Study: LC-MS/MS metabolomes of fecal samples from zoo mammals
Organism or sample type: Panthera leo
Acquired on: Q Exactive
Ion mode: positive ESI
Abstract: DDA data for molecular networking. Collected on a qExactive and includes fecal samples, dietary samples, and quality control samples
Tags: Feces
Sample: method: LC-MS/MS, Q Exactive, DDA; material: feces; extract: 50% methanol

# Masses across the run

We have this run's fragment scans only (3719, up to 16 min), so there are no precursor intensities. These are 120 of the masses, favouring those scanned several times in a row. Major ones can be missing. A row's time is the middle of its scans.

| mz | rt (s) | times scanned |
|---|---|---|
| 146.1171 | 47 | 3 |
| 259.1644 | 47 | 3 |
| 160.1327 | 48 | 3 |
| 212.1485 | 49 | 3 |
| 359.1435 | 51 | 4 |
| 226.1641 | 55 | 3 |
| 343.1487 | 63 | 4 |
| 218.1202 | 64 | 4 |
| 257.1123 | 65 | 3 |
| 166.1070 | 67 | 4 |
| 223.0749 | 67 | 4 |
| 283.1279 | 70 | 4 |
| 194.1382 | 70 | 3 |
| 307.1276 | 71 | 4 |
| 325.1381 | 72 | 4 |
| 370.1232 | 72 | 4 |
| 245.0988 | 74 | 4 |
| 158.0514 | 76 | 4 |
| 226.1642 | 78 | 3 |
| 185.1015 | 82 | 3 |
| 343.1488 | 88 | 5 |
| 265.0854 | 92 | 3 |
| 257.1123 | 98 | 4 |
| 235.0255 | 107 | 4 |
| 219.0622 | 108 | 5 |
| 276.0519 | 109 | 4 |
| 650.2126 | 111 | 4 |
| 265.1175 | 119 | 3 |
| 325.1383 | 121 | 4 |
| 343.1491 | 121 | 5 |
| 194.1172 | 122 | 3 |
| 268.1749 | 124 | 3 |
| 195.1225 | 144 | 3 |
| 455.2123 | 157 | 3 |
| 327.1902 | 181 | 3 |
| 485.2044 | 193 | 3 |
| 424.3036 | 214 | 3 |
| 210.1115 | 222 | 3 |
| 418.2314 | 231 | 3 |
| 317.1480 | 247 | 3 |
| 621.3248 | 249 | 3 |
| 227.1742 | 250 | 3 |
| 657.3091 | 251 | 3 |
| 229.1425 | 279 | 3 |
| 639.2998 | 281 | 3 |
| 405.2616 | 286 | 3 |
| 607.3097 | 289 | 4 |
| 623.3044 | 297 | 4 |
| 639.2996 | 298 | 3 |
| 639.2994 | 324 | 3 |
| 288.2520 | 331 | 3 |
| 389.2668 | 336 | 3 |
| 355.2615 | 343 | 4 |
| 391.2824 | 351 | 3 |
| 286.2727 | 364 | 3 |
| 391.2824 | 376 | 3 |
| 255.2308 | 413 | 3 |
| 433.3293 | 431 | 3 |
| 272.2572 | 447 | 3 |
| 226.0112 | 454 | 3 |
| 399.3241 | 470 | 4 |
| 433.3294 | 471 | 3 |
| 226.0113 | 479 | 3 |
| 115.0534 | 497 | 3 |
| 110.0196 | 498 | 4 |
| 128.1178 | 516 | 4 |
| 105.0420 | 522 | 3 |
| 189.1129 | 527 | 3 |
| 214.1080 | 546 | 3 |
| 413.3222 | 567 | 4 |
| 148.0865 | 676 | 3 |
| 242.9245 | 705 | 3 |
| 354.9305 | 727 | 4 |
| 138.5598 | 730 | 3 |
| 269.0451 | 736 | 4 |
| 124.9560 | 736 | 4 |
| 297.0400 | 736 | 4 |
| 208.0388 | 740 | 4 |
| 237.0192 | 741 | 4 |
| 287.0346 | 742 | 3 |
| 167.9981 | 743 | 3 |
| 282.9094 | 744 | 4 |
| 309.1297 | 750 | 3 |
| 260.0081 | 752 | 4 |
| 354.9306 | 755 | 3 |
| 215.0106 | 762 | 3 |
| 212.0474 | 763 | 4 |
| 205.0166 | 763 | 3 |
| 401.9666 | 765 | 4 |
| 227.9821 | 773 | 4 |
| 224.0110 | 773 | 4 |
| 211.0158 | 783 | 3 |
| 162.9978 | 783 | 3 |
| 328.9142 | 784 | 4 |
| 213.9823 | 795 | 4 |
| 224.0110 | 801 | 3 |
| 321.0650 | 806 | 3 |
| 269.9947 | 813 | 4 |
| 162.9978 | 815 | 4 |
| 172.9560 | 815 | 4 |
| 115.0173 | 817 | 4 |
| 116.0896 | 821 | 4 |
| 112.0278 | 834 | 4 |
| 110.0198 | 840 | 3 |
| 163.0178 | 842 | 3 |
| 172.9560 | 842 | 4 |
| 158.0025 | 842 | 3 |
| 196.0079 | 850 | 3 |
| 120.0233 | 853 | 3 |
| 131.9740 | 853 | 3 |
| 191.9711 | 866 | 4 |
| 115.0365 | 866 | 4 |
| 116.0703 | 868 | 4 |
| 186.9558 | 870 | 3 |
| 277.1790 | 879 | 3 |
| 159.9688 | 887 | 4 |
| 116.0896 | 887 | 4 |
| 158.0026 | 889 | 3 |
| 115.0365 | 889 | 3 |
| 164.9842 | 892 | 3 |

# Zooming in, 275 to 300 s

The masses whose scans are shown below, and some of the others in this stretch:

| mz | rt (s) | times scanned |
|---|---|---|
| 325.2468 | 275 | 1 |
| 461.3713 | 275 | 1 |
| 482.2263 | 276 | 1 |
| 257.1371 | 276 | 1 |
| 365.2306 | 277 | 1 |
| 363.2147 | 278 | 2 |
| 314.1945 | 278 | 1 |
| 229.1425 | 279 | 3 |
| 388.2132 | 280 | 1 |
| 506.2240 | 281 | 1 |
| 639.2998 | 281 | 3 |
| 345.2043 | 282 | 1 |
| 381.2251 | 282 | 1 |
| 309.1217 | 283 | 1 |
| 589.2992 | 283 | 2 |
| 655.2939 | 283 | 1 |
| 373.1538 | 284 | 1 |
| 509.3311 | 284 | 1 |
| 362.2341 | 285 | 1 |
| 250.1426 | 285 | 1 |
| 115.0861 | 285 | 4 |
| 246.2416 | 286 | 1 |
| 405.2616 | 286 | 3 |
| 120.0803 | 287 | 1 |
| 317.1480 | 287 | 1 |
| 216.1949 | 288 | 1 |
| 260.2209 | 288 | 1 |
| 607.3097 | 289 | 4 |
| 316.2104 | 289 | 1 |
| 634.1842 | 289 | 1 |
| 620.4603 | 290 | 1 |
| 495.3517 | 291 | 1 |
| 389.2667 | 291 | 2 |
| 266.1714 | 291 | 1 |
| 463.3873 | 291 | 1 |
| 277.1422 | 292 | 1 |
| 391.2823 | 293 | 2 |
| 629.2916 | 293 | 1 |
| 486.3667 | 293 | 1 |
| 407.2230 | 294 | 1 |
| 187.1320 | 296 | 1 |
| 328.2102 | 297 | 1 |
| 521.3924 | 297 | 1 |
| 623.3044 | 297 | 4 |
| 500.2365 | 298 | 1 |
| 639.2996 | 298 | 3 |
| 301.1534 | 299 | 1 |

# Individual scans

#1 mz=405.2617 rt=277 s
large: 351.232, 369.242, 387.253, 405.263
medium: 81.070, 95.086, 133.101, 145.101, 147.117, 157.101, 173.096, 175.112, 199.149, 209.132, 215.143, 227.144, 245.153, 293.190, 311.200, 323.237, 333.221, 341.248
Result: C24H37O5+; most likely C24H36O5 as [M+H]+. No structure assigned. Estimated probability 0.84.
Chance of each structure for C24H36O5 [M+H]+: 12alpha-hydroxy-3,7-diketocholanic acid, CC(CCC(=O)O)C1CCC2C3C(=O)CC4CC(=O)CCC4(C)C3CC(O)C12C 0.15; 3alpha,12alpha-Dihydroxy-6-oxo-5beta-chol-7-en-24-oic Acid, CC(CCC(=O)O)C1CCC2C3=CC(=O)C4CC(O)CCC4(C)C3CC(O)C21C 0.09; 6,7-diketolithocholic acid, CC(CCC(=O)O)C1CCC2C3C(=O)C(=O)C4CC(O)CCC4(C)C3CCC12C 0.04; 3alpha-Hydroxy-1,7-dioxo-5beta-cholan-24-oic Acid, CC(CCC(=O)O)C1CCC2C3C(=O)CC4CC(O)CC(=O)C4(C)C3CCC12C 0.04; 2beta,3beta-Dihydroxy-6-oxo-5alpha-chol-7-en-24-oic acid, CC(CCC(=O)O)C1CCC2C3=CC(=O)C4CC(O)C(O)CC4(C)C3CCC21C 0.03; something else 0.65
Assigned peaks: 405.263: precursor; 387.253: C24H35O4+; 369.242: C24H33O3+; 351.232: C24H31O2+; 341.248: C23H33O2+; 333.221: C24H29O+; 323.237: C23H31O+; 311.200: C21H27O2+; 293.190: C21H25O+; 245.153: C16H21O2+; 227.144: C16H19O+; 215.143: C15H19O+; 209.132: C16H17+; 199.149: C15H19+; 175.112: C12H15O+; 173.096: C12H13O+; 157.101: C12H13+; 147.117: C11H15+; 145.101: C11H13+; 133.101: C10H13+; 95.086: C7H11+; 81.070: C6H9+

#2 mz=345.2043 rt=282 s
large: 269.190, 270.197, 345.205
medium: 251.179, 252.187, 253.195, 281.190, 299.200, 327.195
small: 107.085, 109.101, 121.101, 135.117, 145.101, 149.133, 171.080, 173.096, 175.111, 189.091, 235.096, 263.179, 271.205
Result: The ion is C21H29O4+. Estimated probability 0.99.
Assigned peaks: 345.205: precursor; 327.195: C21H27O3+; 299.200: C20H27O2+; 281.190: C20H25O+; 271.205: C19H27O+; 270.197: C19H26O+•; 269.190: C19H25O+; 263.179: C20H23+; 253.195: C19H25+; 252.187: C19H24+•; 251.179: C19H23+; 235.096: C13H15O4+; 189.091: C12H13O2+; 175.111: C12H15O+; 173.096: C12H13O+; 171.080: C12H11O+; 149.133: C11H17+; 145.101: C11H13+; 135.117: C10H15+; 121.101: C9H13+; 109.101: C8H13+; 107.085: C8H11+

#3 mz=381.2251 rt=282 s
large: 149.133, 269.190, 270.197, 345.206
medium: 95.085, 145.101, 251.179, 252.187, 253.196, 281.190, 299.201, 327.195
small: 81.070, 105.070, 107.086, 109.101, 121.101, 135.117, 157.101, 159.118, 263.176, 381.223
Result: C21H33O6+; most likely C21H32O6 as [M+H]+. No structure assigned. Estimated probability 0.83.
Chance of each structure for C21H32O6 [M+H]+: CC12CCC(O)CC1CCC1C2C(=O)CC2(C)C1CCC2(O)C(O)C(=O)O 0.44; CC12CCC(O)CC1CCC1C2C(O)CC2(C=O)C1CCC2(O)C(=O)CO 0.03; something else 0.53
Assigned peaks: 381.223: precursor; 345.206: C21H29O4+; 327.195: C21H27O3+; 299.201: C20H27O2+; 281.190: C20H25O+; 270.197: C19H26O+•; 269.190: C19H25O+; 253.196: C19H25+; 252.187: C19H24+•; 251.179: C19H23+; 159.118: C12H15+; 157.101: C12H13+; 149.133: C11H17+; 145.101: C11H13+; 135.117: C10H15+; 121.101: C9H13+; 109.101: C8H13+; 107.086: C8H11+; 105.070: C8H9+; 95.085: C7H11+; 81.070: C6H9+

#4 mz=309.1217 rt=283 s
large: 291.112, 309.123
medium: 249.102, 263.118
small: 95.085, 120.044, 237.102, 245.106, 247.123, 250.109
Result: C18H17N2O3+; most likely C18H16N2O3 as [M+H]+. No structure assigned. Estimated probability 0.90.
Assigned peaks: 309.123: precursor; 291.112: C18H15N2O2+; 263.118: C17H15N2O+; 249.102: C16H13N2O+; 247.123: C17H15N2+; 237.102: C15H13N2O+

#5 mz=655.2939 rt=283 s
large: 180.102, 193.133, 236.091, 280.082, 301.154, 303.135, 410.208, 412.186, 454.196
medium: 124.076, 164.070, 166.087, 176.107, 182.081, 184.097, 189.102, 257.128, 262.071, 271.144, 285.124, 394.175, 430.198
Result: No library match. No confident formula. By mass alone: 166.087 C9H12NO2+, 124.076 C7H10NO+.

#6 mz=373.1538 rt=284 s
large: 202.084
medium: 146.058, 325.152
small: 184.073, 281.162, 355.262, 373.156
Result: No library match. Candidate ion formulas, none certain: C18H26N2NaO3S+ 0.13. Neutral losses: CH4S to 325.152.

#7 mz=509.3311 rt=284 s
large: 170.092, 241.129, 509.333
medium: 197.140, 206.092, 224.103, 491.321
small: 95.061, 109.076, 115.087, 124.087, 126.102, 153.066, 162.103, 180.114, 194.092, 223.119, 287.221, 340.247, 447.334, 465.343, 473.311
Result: C26H45N4O6+; most likely C26H44N4O6 as [M+H]+. No structure assigned. Estimated probability 1.00. Class: Peptidomimetics.
Chance of each structure for C26H44N4O6 [M+H]+: Cn1cncc1CC(NC(=O)CCNC(=O)CCCCCCCCCCCCCCC(=O)O)C(=O)O (in silico) 0.25; something else 0.75
Assigned peaks: 509.333: precursor; 491.321: C26H43N4O5+; 465.343: C25H45N4O4+; 447.334: C25H43N4O3+; 241.129: C10H17N4O3+; 224.103: C10H14N3O3+; 206.092: C10H12N3O2+; 197.140: C9H17N4O+; 180.114: C9H14N3O+; 170.092: C7H12N3O2+; 162.103: C9H12N3+; 153.066: C7H9N2O2+; 126.102: C6H12N3+; 124.087: C6H10N3+; 115.087: C5H11N2O+; 109.076: C6H9N2+

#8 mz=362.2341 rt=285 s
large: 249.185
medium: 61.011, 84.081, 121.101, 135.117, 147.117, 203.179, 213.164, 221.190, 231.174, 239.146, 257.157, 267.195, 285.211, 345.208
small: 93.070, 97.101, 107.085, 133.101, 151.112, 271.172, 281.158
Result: Tentative composition C18H36NO4S+. Estimated probability 0.78.
Assigned peaks: 345.208: C18H33O4S+; 281.158: C16H25O2S+; 271.172: C15H27O2S+; 267.195: C16H27O3+; 257.157: C14H25O2S+; 249.185: C16H25O2+; 231.174: C16H23O+; 221.190: C15H25O+; 213.164: C16H21+; 203.179: C15H23+; 151.112: C10H15O+; 147.117: C11H15+; 135.117: C10H15+; 133.101: C10H13+; 121.101: C9H13+; 107.085: C8H11+; 97.101: C7H13+; 93.070: C7H9+; 61.011: C2H5S+

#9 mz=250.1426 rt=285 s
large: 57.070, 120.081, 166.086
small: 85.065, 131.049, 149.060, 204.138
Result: The ion is C14H20NO3+. Estimated probability 1.00. Class: Carboxylic acids and derivatives.
Assigned peaks: 166.086: C9H12NO2+; 120.081: C8H10N+; 85.065: C5H9O+; 57.070: C4H9+

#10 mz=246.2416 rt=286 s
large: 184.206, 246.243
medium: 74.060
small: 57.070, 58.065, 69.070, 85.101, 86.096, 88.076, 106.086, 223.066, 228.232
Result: C14H32NO2+; most likely C14H31NO2 as [M+H]+. No structure assigned. Estimated probability 0.94.
Assigned peaks: 246.243: precursor; 228.232: C14H30NO+; 184.206: C12H26N+; 74.060: C3H8NO+

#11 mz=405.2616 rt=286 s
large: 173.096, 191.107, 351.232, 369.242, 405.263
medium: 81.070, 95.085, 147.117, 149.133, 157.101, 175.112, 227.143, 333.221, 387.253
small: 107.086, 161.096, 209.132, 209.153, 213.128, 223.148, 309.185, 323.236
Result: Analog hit: a known compound | CC(CCC(=O)O)C1CCC2C3C(=O)C(O)C4CC(O)CCC4(C)C3CCC12C | [M+H]+ | delta -2.0157 | -H2. Ion C24H37O5+, neutral C24H36O5. Treat the relationship as a lead only.
Assigned peaks: 405.263: precursor; 387.253: C24H35O4+; 369.242: C24H33O3+; 351.232: C24H31O2+; 333.221: C24H29O+; 323.236: C23H31O+; 227.143: C16H19O+; 213.128: C15H17O+; 209.132: C16H17+; 191.107: C12H15O2+; 175.112: C12H15O+; 173.096: C12H13O+; 161.096: C11H13O+; 157.101: C12H13+; 149.133: C11H17+; 147.117: C11H15+; 107.086: C8H11+; 95.085: C7H11+; 81.070: C6H9+

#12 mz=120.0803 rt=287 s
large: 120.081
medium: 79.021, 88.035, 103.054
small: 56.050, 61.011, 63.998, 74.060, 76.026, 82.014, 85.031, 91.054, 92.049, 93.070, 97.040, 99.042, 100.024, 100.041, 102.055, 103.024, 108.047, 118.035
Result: The ion is C8H10N+.

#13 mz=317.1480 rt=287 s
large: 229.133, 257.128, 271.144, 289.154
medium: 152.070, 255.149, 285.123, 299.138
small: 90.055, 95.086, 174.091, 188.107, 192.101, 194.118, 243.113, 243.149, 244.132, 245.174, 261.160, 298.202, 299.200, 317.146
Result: C17H21N2O4+; most likely C17H20N2O4 as [M+H]+. No structure assigned. Estimated probability 0.85. Class: Tetrapyrroles and derivatives.
Chance of each structure for C17H20N2O4 [M+H]+: CCC1=C(C)C(=O)NC1=Cc1[nH]c(C=O)c(CCC(=O)O)c1C (in silico) 0.11; CCC1=C(C)C(=Cc2[nH]c(C=O)c(CCC(=O)O)c2C)NC1=O (in silico) 0.05; something else 0.84
Assigned peaks: 317.146: precursor; 299.138: C17H19N2O3+; 289.154: C16H21N2O3+; 285.123: C16H17N2O3+; 271.144: C16H19N2O2+; 257.128: C15H17N2O2+; 255.149: C16H19N2O+; 243.113: C14H15N2O2+; 229.133: C14H17N2O+; 152.070: C8H10NO2+; 90.055: C3H8NO2+

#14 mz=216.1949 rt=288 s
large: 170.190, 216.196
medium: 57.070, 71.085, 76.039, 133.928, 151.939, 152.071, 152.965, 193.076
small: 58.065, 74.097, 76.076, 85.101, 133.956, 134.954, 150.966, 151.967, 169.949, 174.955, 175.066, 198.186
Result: C12H26NO2+; most likely C12H25NO2 as [M+H]+. No structure assigned.

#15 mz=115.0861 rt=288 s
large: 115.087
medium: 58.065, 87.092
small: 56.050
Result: [M+H]+ of C5H10N2O; best candidate, uncertain: 1,3-Dimethyl-2-imidazolidinone, CN1CCN(C)C1=O. Estimated probability 0.68.
Chance of each structure for C5H10N2O [M+H]+: 1,3-Dimethyl-2-imidazolidinone, CN1CCN(C)C1=O 0.68; 1-methylpiperazin-2-one, CN1CCNCC1=O 0.07; something else 0.25
Assigned peaks: 115.087: precursor; 87.092: C4H11N2+; 58.065: C3H8N+; 56.050: C3H6N+

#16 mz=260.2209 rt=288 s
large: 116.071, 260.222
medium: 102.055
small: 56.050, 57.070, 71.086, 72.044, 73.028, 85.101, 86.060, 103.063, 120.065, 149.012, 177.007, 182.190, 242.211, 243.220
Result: C14H30NO3+; most likely C14H29NO3 as [M+H]+. No structure assigned. Estimated probability 0.90.
Assigned peaks: 260.222: precursor; 242.211: C14H28NO2+; 116.071: C5H10NO2+; 102.055: C4H8NO2+

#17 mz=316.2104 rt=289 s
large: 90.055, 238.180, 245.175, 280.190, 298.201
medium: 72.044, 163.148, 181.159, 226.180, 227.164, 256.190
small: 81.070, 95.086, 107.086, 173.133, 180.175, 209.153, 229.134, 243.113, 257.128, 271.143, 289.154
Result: C16H30NO5+; most likely C16H29NO5 as [M+H]+. No structure assigned. Estimated probability 0.99.
Chance of each structure for C16H29NO5 [M+H]+: O=C(O)CCCCCCCCCCCC(=O)NCCC(=O)O (in silico) 0.17; something else 0.83
Assigned peaks: 298.201: C16H28NO4+; 280.190: C16H26NO3+; 256.190: C14H26NO3+; 245.175: C13H25O4+; 238.180: C14H24NO2+; 227.164: C13H23O3+; 226.180: C13H24NO2+; 209.153: C13H21O2+; 181.159: C12H21O+; 180.175: C12H22N+; 173.133: C13H17+; 163.148: C12H19+; 107.086: C8H11+; 95.086: C7H11+; 90.055: C3H8NO2+; 81.070: C6H9+; 72.044: C3H6NO+

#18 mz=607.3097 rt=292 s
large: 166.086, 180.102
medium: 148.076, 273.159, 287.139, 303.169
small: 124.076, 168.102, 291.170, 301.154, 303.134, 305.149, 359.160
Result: The ion is C33H43N4O7+. Estimated probability 0.97. Class: Tetrapyrroles and derivatives.
Assigned peaks: 305.149: C16H21N2O4+; 303.169: C17H23N2O3+; 291.170: C16H23N2O3+; 287.139: C16H19N2O3+; 273.159: C16H21N2O2+; 180.102: C10H14NO2+; 166.086: C9H12NO2+; 148.076: C9H10NO+

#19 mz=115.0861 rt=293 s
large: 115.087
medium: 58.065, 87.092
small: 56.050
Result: [M+H]+ of C5H10N2O; best candidate, uncertain: 1,3-Dimethyl-2-imidazolidinone, CN1CCN(C)C1=O. Estimated probability 0.68.
Chance of each structure for C5H10N2O [M+H]+: 1,3-Dimethyl-2-imidazolidinone, CN1CCN(C)C1=O 0.68; 1-methylpiperazin-2-one, CN1CCNCC1=O 0.07; something else 0.25
Assigned peaks: 115.087: precursor; 87.092: C4H11N2+; 58.065: C3H8N+; 56.050: C3H6N+

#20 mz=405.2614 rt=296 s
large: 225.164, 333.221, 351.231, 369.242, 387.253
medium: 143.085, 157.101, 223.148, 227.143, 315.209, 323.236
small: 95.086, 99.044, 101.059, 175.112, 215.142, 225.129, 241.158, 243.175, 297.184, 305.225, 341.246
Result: C24H37O5+; most likely C24H36O5 as [M+H]+. No structure assigned. Estimated probability 0.82. Class: Steroids and steroid derivatives.
Chance of each structure for C24H36O5 [M+H]+: 12alpha-hydroxy-3,7-diketocholanic acid, CC(CCC(=O)O)C1CCC2C3C(=O)CC4CC(=O)CCC4(C)C3CC(O)C12C 0.15; 3alpha,12alpha-Dihydroxy-6-oxo-5beta-chol-7-en-24-oic Acid, CC(CCC(=O)O)C1CCC2C3=CC(=O)C4CC(O)CCC4(C)C3CC(O)C21C 0.09; 6,7-diketolithocholic acid, CC(CCC(=O)O)C1CCC2C3C(=O)C(=O)C4CC(O)CCC4(C)C3CCC12C 0.04; 3alpha-Hydroxy-1,7-dioxo-5beta-cholan-24-oic Acid, CC(CCC(=O)O)C1CCC2C3C(=O)CC4CC(O)CC(=O)C4(C)C3CCC12C 0.04; 2beta,3beta-Dihydroxy-6-oxo-5alpha-chol-7-en-24-oic acid, CC(CCC(=O)O)C1CCC2C3=CC(=O)C4CC(O)C(O)CC4(C)C3CCC21C 0.03; something else 0.65
Assigned peaks: 387.253: C24H35O4+; 369.242: C24H33O3+; 351.231: C24H31O2+; 333.221: C24H29O+; 323.236: C23H31O+; 243.175: C17H23O+; 241.158: C17H21O+; 227.143: C16H19O+; 225.164: C17H21+; 175.112: C12H15O+; 157.101: C12H13+; 143.085: C11H11+; 101.059: C5H9O2+; 99.044: C5H7O2+; 95.086: C7H11+

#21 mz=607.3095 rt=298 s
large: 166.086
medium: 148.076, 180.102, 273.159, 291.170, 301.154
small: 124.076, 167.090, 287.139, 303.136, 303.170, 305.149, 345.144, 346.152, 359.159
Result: C33H43N4O7+; most likely C33H42N4O7 as [M+H]+. No structure assigned. Estimated probability 0.96. Class: Tetrapyrroles and derivatives.
Assigned peaks: 305.149: C16H21N2O4+; 303.170: C17H23N2O3+; 301.154: C17H21N2O3+; 291.170: C16H23N2O3+; 287.139: C16H19N2O3+; 273.159: C16H21N2O2+; 180.102: C10H14NO2+; 166.086: C9H12NO2+; 148.076: C9H10NO+

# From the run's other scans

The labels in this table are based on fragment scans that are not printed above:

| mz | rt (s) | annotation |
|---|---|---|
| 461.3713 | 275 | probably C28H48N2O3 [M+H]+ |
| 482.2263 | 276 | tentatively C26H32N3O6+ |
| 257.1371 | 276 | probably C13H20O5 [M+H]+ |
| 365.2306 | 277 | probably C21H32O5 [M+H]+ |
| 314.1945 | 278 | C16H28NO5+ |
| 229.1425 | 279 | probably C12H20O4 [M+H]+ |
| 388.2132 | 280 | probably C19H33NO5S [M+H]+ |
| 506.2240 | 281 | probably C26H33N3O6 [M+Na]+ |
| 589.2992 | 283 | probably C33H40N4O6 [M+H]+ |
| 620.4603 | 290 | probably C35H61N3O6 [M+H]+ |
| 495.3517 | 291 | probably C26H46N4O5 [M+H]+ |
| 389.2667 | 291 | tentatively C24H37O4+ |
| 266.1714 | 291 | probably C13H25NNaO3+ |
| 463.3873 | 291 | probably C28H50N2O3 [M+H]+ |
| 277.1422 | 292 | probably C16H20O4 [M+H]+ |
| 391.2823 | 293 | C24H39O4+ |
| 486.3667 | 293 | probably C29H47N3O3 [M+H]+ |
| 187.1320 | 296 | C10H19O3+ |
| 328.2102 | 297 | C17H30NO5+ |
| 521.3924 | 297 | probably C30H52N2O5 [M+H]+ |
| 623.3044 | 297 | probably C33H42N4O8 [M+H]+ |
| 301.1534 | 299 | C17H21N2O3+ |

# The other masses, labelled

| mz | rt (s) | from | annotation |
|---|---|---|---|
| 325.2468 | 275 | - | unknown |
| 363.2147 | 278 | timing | probably [M+H-H2O]+ of the molecule that gives 381.2251 (C21H32O6) |
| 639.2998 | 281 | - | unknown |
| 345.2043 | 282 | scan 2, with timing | probably [M+H-2H2O]+ of the molecule that gives 381.2251 (C21H32O6) |
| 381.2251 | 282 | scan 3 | probably C21H32O6 [M+H]+ |
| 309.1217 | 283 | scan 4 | probably C18H16N2O3 [M+H]+ |
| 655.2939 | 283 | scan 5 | unknown |
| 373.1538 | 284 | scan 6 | unknown |
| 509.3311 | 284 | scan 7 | probably C26H44N4O6 [M+H]+ |
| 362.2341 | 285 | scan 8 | tentatively C18H36NO4S+ |
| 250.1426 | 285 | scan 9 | C14H20NO3+ |
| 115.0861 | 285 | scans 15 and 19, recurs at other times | tentatively 1,3-Dimethyl-2-imidazolidinone, C5H10N2O [M+H]+ (perhaps background, or a peak's tail) |
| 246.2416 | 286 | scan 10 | probably C14H31NO2 [M+H]+ |
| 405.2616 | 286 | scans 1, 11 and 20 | probably C24H36O5 [M+H]+ |
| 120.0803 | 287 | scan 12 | probably C8H10N+ |
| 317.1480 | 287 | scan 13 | probably C17H20N2O4 [M+H]+ |
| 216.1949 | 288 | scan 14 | probably C12H25NO2 [M+H]+ |
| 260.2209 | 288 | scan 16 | probably C14H29NO3 [M+H]+ |
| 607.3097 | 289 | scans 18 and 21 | probably C33H42N4O7 [M+H]+ |
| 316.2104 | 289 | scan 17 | probably C16H29NO5 [M+H]+ |
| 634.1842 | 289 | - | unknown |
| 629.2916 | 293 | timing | probably [M+Na]+ of the molecule that gives 607.3097 (C33H42N4O7) |
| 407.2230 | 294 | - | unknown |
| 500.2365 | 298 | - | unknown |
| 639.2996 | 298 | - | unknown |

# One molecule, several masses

- At 282 s, 3 masses probably come from one molecule, C21H32O6: 381.2251 [M+H]+, 363.2147 [M+H-H2O]+ and 345.2043 [M+H-2H2O]+.
- At 289 s, 2 masses probably come from one molecule, C33H42N4O7: 607.3097 [M+H]+ and 629.2916 [M+Na]+.